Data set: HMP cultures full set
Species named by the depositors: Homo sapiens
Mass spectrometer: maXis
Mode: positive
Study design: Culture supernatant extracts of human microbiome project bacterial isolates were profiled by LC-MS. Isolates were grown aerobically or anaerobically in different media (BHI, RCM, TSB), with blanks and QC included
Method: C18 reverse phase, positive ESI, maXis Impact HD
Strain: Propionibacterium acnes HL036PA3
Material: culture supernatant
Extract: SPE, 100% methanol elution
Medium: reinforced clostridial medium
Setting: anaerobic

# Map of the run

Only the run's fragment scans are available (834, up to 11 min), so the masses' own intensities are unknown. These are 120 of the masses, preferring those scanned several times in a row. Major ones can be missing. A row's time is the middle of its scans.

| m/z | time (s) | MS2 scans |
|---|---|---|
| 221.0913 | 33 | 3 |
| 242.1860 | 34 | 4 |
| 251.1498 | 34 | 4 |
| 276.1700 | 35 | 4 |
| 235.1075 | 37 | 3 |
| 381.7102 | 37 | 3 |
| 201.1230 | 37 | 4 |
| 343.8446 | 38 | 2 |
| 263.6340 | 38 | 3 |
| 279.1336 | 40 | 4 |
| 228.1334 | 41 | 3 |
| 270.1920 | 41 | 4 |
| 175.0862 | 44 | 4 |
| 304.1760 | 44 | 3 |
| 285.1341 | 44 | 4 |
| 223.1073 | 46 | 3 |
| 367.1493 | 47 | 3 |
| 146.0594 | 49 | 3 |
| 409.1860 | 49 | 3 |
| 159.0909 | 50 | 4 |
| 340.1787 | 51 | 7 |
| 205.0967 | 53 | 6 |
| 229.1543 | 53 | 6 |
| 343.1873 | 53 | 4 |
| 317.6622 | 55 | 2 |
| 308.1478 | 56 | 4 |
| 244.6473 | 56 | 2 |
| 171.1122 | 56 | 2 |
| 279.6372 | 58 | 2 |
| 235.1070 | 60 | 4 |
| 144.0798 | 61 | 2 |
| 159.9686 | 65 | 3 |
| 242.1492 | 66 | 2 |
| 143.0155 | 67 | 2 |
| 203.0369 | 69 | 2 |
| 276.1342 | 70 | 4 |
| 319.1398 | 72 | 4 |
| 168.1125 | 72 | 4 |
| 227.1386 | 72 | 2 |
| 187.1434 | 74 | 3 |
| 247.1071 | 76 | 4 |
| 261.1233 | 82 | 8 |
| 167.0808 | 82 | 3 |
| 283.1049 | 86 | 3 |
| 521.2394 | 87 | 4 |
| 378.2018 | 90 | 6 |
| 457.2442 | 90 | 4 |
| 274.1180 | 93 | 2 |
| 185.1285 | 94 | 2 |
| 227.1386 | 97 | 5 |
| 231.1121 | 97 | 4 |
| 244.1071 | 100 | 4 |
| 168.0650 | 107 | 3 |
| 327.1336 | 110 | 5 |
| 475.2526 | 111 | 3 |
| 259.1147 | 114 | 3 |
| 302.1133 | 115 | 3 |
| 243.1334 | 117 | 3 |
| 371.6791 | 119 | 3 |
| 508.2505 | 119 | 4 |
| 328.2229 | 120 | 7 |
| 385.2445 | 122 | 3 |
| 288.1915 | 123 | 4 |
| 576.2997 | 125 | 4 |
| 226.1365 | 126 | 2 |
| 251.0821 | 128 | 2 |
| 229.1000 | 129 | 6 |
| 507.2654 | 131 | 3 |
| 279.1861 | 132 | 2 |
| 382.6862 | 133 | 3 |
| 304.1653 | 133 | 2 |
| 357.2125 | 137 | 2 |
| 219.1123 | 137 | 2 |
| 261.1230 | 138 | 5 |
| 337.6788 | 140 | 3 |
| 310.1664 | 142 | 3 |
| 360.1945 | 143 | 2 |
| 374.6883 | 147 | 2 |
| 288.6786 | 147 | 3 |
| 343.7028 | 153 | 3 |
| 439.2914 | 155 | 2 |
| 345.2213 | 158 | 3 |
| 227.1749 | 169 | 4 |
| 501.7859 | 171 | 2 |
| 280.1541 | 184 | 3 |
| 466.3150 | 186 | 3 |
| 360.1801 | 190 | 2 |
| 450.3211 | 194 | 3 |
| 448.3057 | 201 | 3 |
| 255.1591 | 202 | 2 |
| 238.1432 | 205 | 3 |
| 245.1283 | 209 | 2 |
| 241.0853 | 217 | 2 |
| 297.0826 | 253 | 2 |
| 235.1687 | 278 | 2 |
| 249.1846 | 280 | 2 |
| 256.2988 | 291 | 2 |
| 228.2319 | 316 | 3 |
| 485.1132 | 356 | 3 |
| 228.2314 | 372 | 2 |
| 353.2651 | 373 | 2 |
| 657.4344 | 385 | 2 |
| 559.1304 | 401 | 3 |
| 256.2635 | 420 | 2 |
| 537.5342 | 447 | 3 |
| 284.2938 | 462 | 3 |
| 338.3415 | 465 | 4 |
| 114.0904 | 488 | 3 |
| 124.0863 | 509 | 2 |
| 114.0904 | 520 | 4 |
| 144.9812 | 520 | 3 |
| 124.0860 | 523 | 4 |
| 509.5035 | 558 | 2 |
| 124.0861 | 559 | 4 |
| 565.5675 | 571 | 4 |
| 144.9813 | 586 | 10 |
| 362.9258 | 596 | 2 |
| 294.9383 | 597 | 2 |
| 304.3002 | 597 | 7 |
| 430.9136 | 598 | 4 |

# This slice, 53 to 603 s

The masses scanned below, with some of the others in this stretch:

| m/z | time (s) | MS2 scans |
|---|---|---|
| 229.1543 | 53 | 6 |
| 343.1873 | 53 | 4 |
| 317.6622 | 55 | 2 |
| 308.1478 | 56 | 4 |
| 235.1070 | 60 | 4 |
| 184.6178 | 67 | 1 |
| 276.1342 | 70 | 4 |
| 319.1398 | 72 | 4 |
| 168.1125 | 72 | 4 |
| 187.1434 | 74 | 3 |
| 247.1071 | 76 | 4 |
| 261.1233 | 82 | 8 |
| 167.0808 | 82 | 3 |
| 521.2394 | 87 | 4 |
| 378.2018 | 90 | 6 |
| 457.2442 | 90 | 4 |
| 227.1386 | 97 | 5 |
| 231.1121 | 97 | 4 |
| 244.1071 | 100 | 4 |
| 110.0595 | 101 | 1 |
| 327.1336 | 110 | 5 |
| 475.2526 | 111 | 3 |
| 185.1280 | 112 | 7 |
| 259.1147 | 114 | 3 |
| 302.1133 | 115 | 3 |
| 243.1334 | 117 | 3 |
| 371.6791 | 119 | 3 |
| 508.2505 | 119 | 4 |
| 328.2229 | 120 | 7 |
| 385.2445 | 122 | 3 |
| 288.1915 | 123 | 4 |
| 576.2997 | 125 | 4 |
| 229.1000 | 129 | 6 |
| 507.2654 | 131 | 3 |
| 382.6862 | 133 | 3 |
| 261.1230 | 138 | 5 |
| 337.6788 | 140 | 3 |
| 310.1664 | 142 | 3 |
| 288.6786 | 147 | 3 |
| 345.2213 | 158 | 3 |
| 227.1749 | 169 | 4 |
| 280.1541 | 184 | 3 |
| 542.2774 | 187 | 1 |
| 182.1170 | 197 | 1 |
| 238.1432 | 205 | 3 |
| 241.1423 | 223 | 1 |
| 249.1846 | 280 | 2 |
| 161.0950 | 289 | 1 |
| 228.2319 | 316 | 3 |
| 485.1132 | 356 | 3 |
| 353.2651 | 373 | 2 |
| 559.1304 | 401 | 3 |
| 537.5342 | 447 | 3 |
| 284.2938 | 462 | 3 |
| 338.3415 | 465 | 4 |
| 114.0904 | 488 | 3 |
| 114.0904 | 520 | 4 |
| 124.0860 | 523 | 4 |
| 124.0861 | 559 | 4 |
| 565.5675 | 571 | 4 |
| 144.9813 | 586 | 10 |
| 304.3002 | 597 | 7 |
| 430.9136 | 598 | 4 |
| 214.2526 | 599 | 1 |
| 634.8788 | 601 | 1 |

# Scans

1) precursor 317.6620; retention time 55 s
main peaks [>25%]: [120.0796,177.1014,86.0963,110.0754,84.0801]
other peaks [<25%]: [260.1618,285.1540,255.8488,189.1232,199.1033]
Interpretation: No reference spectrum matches. No formula scored well. Small ions: 86.0963 C5H12N+, 84.0801 C5H10N+.

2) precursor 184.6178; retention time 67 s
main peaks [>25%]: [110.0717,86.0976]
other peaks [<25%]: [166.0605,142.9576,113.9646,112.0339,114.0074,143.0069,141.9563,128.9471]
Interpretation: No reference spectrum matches. No formula scored well.

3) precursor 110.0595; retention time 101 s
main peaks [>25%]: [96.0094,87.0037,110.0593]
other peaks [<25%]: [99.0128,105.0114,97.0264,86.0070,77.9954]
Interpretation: Ion formula probably C6H8NO+. A better scan would help confirm this. Some main peaks are unassigned, so the spectrum may be mixed.

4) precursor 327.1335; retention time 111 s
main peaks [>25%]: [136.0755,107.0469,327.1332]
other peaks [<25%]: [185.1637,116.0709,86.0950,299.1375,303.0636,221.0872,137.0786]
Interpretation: Ion C18H19N2O4+, likely [M+H]+ of C18H18N2O4; structure open.
Chance of each structure for C18H18N2O4 [M+H]+:
  O=C1NC(Cc2ccc(O)cc2)C(=O)NC1Cc1ccc(O)cc1 0.49
  none of these 0.51
Peak assignments:
  86.0950 = C5H12N+
  116.0709 = C5H10NO2+
  136.0755 = C8H10NO+
  299.1375 = C17H19N2O3+ loss of CO
  327.1332 = precursor

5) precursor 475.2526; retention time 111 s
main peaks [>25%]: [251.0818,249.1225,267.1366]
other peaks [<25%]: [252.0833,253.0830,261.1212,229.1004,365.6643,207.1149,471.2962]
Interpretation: Ion formula C22H36N4NaO6+; adduct and structure open. A better scan would help confirm this.
Peak assignments:
  229.1004 = C18H13+
  267.1366 = C16H20NaO2+

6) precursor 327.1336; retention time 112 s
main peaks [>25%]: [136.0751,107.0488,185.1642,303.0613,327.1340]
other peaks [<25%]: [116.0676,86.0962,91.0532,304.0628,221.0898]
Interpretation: Ion C18H19N2O4+, likely [M+H]+ of C18H18N2O4; structure open.
Chance of each structure for C18H18N2O4 [M+H]+:
  O=C1NC(Cc2ccc(O)cc2)C(=O)NC1Cc1ccc(O)cc1 0.49
  none of these 0.51
Peak assignments:
  86.0962 = C5H12N+
  91.0532 = C7H7+
  107.0488 = C7H7O+
  136.0751 = C8H10NO+
  221.0898 = C11H13N2O3+
  327.1340 = precursor

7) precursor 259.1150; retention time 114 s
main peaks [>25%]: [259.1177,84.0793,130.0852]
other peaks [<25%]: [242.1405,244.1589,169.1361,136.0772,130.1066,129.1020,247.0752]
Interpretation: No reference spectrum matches. No formula scored well. Small ions: 84.0793 C5H10N+.

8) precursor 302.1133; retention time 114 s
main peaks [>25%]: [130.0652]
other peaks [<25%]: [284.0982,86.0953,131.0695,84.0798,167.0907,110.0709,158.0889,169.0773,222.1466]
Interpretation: Ion C15H16N3O4+, likely [M+H]+ of C15H15N3O4; structure open.
Peak assignments:
  84.0798 = C5H10N+
  110.0709 = C5H8N3+
  130.0652 = C9H8N+

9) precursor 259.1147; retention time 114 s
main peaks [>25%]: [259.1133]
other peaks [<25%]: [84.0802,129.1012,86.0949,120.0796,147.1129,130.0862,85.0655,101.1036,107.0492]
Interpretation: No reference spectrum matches. No formula scored well. Small ions: 86.0949 C5H12N+, 85.0655 C5H9O+, 84.0802 C5H10N+.

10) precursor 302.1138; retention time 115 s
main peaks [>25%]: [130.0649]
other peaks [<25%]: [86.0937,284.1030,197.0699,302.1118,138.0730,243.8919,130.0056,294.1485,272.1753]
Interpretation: Ion formula probably C15H16N3O4+.
Peak assignments:
  130.0649 = C9H8N+
  197.0699 = C12H9N2O+
  284.1030 = C15H14N3O3+ loss of H2O
  302.1118 = precursor

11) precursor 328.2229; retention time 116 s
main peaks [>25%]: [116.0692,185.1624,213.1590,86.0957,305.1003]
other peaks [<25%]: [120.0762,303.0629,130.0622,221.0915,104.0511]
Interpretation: Ion C16H30N3O4+, likely [M+H]+ of C16H29N3O4; structure open.
Chance of each structure for C16H29N3O4 [M+H]+:
  Leu-Val-Pro, CC(C)CC(N)C(=O)NC(C(=O)N1CCCC1C(=O)O)C(C)C 0.15
  Ile-Val-Pro, CCC(C)C(N)C(=O)NC(C(=O)N1CCCC1C(=O)O)C(C)C 0.14
  Val-Ile-Pro, CCC(C)C(NC(=O)C(N)C(C)C)C(=O)N1CCCC1C(=O)O 0.13
  Val-Leu-Pro, CC(C)CC(NC(=O)C(N)C(C)C)C(=O)N1CCCC1C(=O)O 0.10
  none of these 0.48
Peak assignments:
  86.0957 = C5H12N+
  116.0692 = C5H10NO2+
  120.0762 = C3H10N3O2+
  213.1590 = C11H21N2O2+

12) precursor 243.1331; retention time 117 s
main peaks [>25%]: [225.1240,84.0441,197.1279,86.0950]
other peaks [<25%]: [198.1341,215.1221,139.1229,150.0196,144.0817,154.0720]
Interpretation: Ion C11H19N2O4+, likely [M+H]+ of C11H18N2O4; structure open.
Chance of each structure for C11H18N2O4 [M+H]+:
  Pyroglutamylleucine, CC(C)CC(NC(=O)C1CCC(=O)N1)C(=O)O 0.12
  none of these 0.88
Peak assignments:
  84.0441 = C4H6NO+
  86.0950 = C5H12N+
  139.1229 = C8H15N2+
  154.0720 = C7H10N2O2+•
  197.1279 = C10H17N2O2+ loss of CH2O2
  225.1240 = C11H17N2O3+ loss of H2O

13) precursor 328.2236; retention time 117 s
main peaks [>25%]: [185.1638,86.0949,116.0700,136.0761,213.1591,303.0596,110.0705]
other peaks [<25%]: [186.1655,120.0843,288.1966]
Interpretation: Ion C16H30N3O4+, likely [M+H]+ of C16H29N3O4; structure open. A better scan would help confirm this.
Chance of each structure for C16H29N3O4 [M+H]+:
  Val-Leu-Pro, CC(C)CC(NC(=O)C(N)C(C)C)C(=O)N1CCCC1C(=O)O 0.13
  Ile-Val-Pro, CCC(C)C(N)C(=O)NC(C(=O)N1CCCC1C(=O)O)C(C)C 0.12
  Leu-Val-Pro, CC(C)CC(N)C(=O)NC(C(=O)N1CCCC1C(=O)O)C(C)C 0.11
  Val-Ile-Pro, CCC(C)C(NC(=O)C(N)C(C)C)C(=O)N1CCCC1C(=O)O 0.09
  none of these 0.55
Peak assignments:
  110.0705 = C5H8N3+
  116.0700 = C5H10NO2+
  136.0761 = C8H10NO+
  185.1638 = C10H21N2O+
  213.1591 = C11H21N2O2+

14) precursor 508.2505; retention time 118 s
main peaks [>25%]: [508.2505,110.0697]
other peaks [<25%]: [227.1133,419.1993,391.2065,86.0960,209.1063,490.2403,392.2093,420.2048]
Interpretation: Ion C22H34N7O7+, likely [M+H]+ of C22H33N7O7; structure open.
Chance of each structure for C22H33N7O7 [M+H]+:
  CC(C)CC(NC(=O)CNC(=O)C1CCC(=O)N1)C(=O)NC(Cc1cnc[nH]1)C(=O)NC(C)C(=O)O (in silico) 0.12
  CCC(C)C(NC(=O)CNC(=O)C1CCC(=O)N1)C(=O)NC(Cc1cnc[nH]1)C(=O)NC(C)C(=O)O (in silico) 0.07
  none of these 0.81
Peak assignments:
  86.0960 = C5H12N+
  209.1063 = C14H13N2+
  391.2065 = C18H27N6O4+
  419.1993 = C19H27N6O5+ loss of C3H7NO2
  490.2403 = C22H32N7O6+ loss of H2O
  508.2505 = precursor

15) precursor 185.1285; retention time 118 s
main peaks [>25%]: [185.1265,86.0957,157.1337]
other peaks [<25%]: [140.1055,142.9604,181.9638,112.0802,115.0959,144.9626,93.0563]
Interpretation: Ion C9H17N2O2+, likely [M+H]+ of C9H16N2O2; structure open.
Chance of each structure for C9H16N2O2 [M+H]+:
  3-methyl-6-(2-methylpropyl)piperazine-2,5-dione, CC(C)CC1NC(=O)C(C)NC1=O 0.14
  3-[(2S)-Butan-2-yl]-6-methylpiperazine-2,5-dione, CCC(C)C1NC(=O)C(C)NC1=O 0.09
  5-(2-methylpropyl)-6-oxopiperazine-2-carbaldehyde, CC(C)CC1NCC(C=O)NC1=O 0.06
  none of these 0.71
Peak assignments:
  86.0957 = C5H12N+ loss of C4H5NO2
  93.0563 = C6H7N+•
  140.1055 = C8H14NO+ loss of CH3NO
  157.1337 = C8H17N2O+ loss of CO
  185.1265 = precursor

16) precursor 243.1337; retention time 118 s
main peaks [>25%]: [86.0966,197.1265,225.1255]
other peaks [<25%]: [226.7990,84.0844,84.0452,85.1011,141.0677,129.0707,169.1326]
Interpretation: Ion C11H19N2O4+, likely [M+H]+ of C11H18N2O4; structure open.
Peak assignments:
  84.0452 = C4H6NO+
  85.1011 = C6H13+
  86.0966 = C5H12N+
  129.0707 = C10H9+
  169.1326 = C9H17N2O+ loss of C2H2O3
  197.1265 = C10H17N2O2+ loss of CH2O2

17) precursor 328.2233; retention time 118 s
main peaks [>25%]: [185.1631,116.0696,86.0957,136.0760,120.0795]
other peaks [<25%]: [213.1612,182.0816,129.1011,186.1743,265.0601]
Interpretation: Ion C16H30N3O4+, likely [M+H]+ of C16H29N3O4; structure open.
Chance of each structure for C16H29N3O4 [M+H]+:
  Ile-Val-Pro, CCC(C)C(N)C(=O)NC(C(=O)N1CCCC1C(=O)O)C(C)C 0.06
  Leu-Val-Pro, CC(C)CC(N)C(=O)NC(C(=O)N1CCCC1C(=O)O)C(C)C 0.05
  Val-Ile-Pro, CCC(C)C(NC(=O)C(N)C(C)C)C(=O)N1CCCC1C(=O)O 0.03
  Val-Leu-Pro, CC(C)CC(NC(=O)C(N)C(C)C)C(=O)N1CCCC1C(=O)O 0.03
  none of these 0.83
Peak assignments:
  86.0957 = C5H12N+
  116.0696 = C5H10NO2+
  120.0795 = C8H10N+
  129.1011 = C6H13N2O+
  136.0760 = C8H10NO+
  182.0816 = C9H12NO3+
  185.1631 = C10H21N2O+

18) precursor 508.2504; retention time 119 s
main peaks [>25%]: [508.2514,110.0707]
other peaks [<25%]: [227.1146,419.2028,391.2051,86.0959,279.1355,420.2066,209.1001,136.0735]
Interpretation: Ion C22H34N7O7+, likely [M+H]+ of C22H33N7O7; structure open. Class: Polypeptides.
Chance of each structure for C22H33N7O7 [M+H]+:
  CC(C)CC(NC(=O)CNC(=O)C1CCC(=O)N1)C(=O)NC(Cc1cnc[nH]1)C(=O)NC(C)C(=O)O (in silico) 0.12
  CCC(C)C(NC(=O)CNC(=O)C1CCC(=O)N1)C(=O)NC(Cc1cnc[nH]1)C(=O)NC(C)C(=O)O (in silico) 0.07
  none of these 0.81
Peak assignments:
  86.0959 = C5H12N+
  110.0707 = C5H8N3+
  419.2028 = C19H27N6O5+ loss of C3H7NO2
  508.2514 = precursor

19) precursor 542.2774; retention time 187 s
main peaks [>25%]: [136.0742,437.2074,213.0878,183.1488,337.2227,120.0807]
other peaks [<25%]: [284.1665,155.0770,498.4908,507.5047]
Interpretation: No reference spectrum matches. No formula scored well. Small ions: 120.0807 C8H10N+.

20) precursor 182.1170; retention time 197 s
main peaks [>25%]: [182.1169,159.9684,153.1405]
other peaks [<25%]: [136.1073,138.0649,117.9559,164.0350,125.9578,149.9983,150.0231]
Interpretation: Ion formula probably C10H16NO2+. Some main peaks are unassigned, so the spectrum may be mixed.

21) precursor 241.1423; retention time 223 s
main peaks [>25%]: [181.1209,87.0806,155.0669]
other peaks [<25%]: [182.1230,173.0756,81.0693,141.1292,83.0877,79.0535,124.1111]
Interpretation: Ion formula probably C13H21O4+. A better scan would help confirm this.
Peak assignments:
  79.0535 = C6H7+
  81.0693 = C6H9+
  87.0806 = C5H11O+
  181.1209 = C11H17O2+ loss of C2H4O2

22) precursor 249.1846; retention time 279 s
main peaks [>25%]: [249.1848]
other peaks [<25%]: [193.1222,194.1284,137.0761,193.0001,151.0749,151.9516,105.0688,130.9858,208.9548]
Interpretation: Ion C16H25O2+, likely [M+H]+ of C16H24O2; structure open.
Chance of each structure for C16H24O2 [M+H]+:
  2,2,4,4,5,7,8-heptamethyl-3H-chromen-6-ol, Cc1c(C)c2c(c(C)c1O)C(C)(C)CC(C)(C)O2 0.12
  3',5'-Bis(tert-butyl)-4'-hydroxyacetophenone, CC(=O)c1cc(C(C)(C)C)c(O)c(C(C)(C)C)c1 0.04
  CC(C)c1cc(OC2CC2)cc(OC(C)(C)C)c1 0.04
  none of these 0.80
Peak assignments:
  105.0688 = C8H9+
  151.0749 = C9H11O2+ loss of C7H14
  193.1222 = C12H17O2+ loss of C4H8
  249.1848 = precursor

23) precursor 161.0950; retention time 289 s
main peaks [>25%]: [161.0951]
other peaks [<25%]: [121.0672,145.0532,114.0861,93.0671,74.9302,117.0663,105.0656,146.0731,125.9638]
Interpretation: Ion formula C11H13O+; adduct and structure open. A better scan would help confirm this.

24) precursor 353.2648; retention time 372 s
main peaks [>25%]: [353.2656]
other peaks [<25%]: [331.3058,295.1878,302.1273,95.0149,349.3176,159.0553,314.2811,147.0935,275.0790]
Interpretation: Ion formula C19H38NaO4+; adduct and structure open. This ion alone may not settle the call.

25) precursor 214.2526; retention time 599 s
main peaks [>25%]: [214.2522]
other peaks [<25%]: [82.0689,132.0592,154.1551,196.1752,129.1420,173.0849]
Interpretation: Ion formula probably C14H32N+.

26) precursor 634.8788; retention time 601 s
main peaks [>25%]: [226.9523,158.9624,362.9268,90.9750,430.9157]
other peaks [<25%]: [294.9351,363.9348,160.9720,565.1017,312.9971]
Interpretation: Reads as salt cluster ion.

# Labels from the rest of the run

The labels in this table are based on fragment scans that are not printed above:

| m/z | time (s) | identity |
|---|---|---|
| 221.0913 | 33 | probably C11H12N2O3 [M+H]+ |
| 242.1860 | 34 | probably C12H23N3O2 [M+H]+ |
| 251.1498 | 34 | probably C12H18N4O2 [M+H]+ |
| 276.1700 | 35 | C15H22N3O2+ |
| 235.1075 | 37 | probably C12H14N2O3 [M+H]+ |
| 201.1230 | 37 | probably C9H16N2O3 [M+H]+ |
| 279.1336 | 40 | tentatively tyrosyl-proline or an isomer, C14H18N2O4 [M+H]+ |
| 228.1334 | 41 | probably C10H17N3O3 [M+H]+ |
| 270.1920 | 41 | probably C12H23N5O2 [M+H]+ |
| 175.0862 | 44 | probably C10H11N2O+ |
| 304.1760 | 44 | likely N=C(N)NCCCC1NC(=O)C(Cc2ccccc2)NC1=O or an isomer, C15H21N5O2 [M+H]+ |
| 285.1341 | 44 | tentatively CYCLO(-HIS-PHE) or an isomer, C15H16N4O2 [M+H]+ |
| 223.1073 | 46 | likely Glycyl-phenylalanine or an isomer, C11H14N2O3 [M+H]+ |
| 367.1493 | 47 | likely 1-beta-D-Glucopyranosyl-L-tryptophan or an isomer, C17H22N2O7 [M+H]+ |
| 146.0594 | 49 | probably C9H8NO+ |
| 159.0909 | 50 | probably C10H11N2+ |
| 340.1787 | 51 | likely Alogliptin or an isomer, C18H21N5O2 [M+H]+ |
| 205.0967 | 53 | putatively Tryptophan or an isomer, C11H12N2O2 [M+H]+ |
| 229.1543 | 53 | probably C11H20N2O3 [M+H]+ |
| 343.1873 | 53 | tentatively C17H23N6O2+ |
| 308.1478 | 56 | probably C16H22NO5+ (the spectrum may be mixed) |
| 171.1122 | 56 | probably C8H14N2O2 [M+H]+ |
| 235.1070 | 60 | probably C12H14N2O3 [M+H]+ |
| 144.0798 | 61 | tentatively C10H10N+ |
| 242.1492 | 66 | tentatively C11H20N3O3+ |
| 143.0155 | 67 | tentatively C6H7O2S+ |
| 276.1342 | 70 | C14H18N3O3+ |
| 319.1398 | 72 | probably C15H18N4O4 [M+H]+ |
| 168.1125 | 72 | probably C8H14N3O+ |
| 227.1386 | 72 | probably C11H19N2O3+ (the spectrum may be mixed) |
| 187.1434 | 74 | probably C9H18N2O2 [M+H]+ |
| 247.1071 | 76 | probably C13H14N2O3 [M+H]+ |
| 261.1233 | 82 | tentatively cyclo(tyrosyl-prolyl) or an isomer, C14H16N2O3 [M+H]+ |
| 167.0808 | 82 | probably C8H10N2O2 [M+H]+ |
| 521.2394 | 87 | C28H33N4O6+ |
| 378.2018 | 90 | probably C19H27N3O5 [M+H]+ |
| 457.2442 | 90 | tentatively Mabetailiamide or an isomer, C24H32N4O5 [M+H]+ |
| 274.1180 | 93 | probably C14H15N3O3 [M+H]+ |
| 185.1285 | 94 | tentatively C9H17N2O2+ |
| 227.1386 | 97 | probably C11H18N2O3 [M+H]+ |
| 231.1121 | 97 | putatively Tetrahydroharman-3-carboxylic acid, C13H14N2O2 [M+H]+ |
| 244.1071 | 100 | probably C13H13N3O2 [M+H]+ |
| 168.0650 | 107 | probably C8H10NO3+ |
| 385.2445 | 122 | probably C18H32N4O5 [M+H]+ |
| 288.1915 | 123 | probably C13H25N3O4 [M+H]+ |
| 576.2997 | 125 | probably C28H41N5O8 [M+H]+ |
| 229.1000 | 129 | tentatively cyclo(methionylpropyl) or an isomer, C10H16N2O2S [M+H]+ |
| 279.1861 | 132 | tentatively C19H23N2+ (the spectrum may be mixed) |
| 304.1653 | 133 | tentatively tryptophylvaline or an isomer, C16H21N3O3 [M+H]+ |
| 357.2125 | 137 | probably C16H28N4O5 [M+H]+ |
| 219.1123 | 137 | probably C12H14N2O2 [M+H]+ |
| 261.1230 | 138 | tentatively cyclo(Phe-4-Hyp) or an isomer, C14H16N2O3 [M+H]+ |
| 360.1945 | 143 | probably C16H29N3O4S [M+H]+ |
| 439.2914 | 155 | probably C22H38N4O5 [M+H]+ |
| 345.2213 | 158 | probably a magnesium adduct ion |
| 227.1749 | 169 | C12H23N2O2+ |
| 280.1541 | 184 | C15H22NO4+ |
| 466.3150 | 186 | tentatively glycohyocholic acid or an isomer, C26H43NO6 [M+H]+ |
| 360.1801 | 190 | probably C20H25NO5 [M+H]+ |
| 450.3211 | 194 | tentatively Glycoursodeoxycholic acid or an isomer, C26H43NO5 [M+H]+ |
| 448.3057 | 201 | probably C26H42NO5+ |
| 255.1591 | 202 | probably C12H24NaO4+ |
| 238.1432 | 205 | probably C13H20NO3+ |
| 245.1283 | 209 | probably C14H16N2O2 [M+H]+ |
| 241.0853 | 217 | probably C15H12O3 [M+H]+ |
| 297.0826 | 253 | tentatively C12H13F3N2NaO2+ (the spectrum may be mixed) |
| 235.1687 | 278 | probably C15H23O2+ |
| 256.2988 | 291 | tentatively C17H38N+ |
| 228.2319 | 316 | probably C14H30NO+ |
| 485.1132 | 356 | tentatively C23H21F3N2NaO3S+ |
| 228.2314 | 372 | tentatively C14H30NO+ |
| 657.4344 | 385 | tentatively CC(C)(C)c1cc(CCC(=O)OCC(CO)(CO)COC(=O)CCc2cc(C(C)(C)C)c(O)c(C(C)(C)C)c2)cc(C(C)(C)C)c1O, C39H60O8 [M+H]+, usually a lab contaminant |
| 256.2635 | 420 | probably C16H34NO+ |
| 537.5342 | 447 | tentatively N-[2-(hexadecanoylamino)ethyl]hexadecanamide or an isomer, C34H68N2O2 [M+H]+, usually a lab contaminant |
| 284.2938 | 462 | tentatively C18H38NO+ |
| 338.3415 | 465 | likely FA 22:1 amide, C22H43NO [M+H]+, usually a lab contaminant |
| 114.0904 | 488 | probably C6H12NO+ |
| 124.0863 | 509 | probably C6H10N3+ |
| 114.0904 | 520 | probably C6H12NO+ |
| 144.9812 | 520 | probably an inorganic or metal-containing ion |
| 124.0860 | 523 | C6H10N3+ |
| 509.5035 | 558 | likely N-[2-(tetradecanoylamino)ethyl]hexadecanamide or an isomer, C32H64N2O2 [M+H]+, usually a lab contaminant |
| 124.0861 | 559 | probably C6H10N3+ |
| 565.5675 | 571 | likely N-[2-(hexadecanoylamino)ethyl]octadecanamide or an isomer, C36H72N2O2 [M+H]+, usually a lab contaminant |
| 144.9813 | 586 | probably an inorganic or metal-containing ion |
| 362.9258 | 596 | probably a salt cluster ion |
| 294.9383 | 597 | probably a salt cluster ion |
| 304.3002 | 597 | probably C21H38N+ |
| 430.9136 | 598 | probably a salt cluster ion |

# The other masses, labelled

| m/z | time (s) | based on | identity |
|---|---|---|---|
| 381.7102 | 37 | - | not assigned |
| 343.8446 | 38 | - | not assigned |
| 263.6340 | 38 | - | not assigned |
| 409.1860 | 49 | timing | probably [2M+H]+ of the molecule that gives 205.0967 (putatively Tryptophan or an isomer) |
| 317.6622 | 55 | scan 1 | not assigned |
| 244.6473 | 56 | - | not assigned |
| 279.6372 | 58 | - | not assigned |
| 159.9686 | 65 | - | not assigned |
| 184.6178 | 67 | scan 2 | not assigned |
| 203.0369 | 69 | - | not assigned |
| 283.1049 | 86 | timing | probably [M+Na]+ of the molecule that gives 261.1233 (tentatively cyclo(tyrosyl-prolyl) or an isomer) |
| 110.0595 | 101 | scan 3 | tentatively C6H8NO+ (the spectrum may be mixed) |
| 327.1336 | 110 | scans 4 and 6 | probably C18H18N2O4 [M+H]+ |
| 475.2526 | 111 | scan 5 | probably C22H36N4NaO6+ |
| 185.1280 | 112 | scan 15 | probably C9H16N2O2 [M+H]+ |
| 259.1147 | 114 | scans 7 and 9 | not assigned |
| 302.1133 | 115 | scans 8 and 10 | probably C15H15N3O4 [M+H]+ |
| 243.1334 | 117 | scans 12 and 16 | probably C11H18N2O4 [M+H]+ |
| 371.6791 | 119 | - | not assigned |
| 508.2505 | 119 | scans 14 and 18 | probably C22H33N7O7 [M+H]+ |
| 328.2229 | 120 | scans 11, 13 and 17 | probably C16H29N3O4 [M+H]+ |
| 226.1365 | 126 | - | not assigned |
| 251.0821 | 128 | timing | probably [M+Na]+ of the molecule that gives 229.1000 (tentatively cyclo(methionylpropyl) or an isomer) |
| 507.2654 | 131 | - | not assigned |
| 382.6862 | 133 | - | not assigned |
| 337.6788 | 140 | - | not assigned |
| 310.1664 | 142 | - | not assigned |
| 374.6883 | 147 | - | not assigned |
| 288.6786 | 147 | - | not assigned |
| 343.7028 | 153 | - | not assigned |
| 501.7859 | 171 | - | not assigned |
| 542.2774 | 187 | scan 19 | not assigned |
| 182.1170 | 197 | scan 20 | tentatively C10H16NO2+ (the spectrum may be mixed) |
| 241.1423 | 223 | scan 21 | tentatively C13H21O4+ |
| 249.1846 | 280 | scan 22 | probably C16H24O2 [M+H]+ |
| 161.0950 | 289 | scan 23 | probably C11H13O+ |
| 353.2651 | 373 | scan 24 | probably C19H38NaO4+ |
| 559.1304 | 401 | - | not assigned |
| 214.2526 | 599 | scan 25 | tentatively C14H32N+ |
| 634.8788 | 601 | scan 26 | probably a salt cluster ion |

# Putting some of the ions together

- At 53 s, 2 masses probably come from one molecule, putatively Tryptophan or an isomer (C11H12N2O2): 205.0967 [M+H]+ and 409.1860 [2M+H]+.
- At 82 s, 2 masses probably come from one molecule, tentatively cyclo(tyrosyl-prolyl) or an isomer (C14H16N2O3): 261.1233 [M+H]+ and 283.1049 [M+Na]+.
- At 129 s, 2 masses probably come from one molecule, tentatively cyclo(methionylpropyl) or an isomer (C10H16N2O2S): 229.1000 [M+H]+ and 251.0821 [M+Na]+.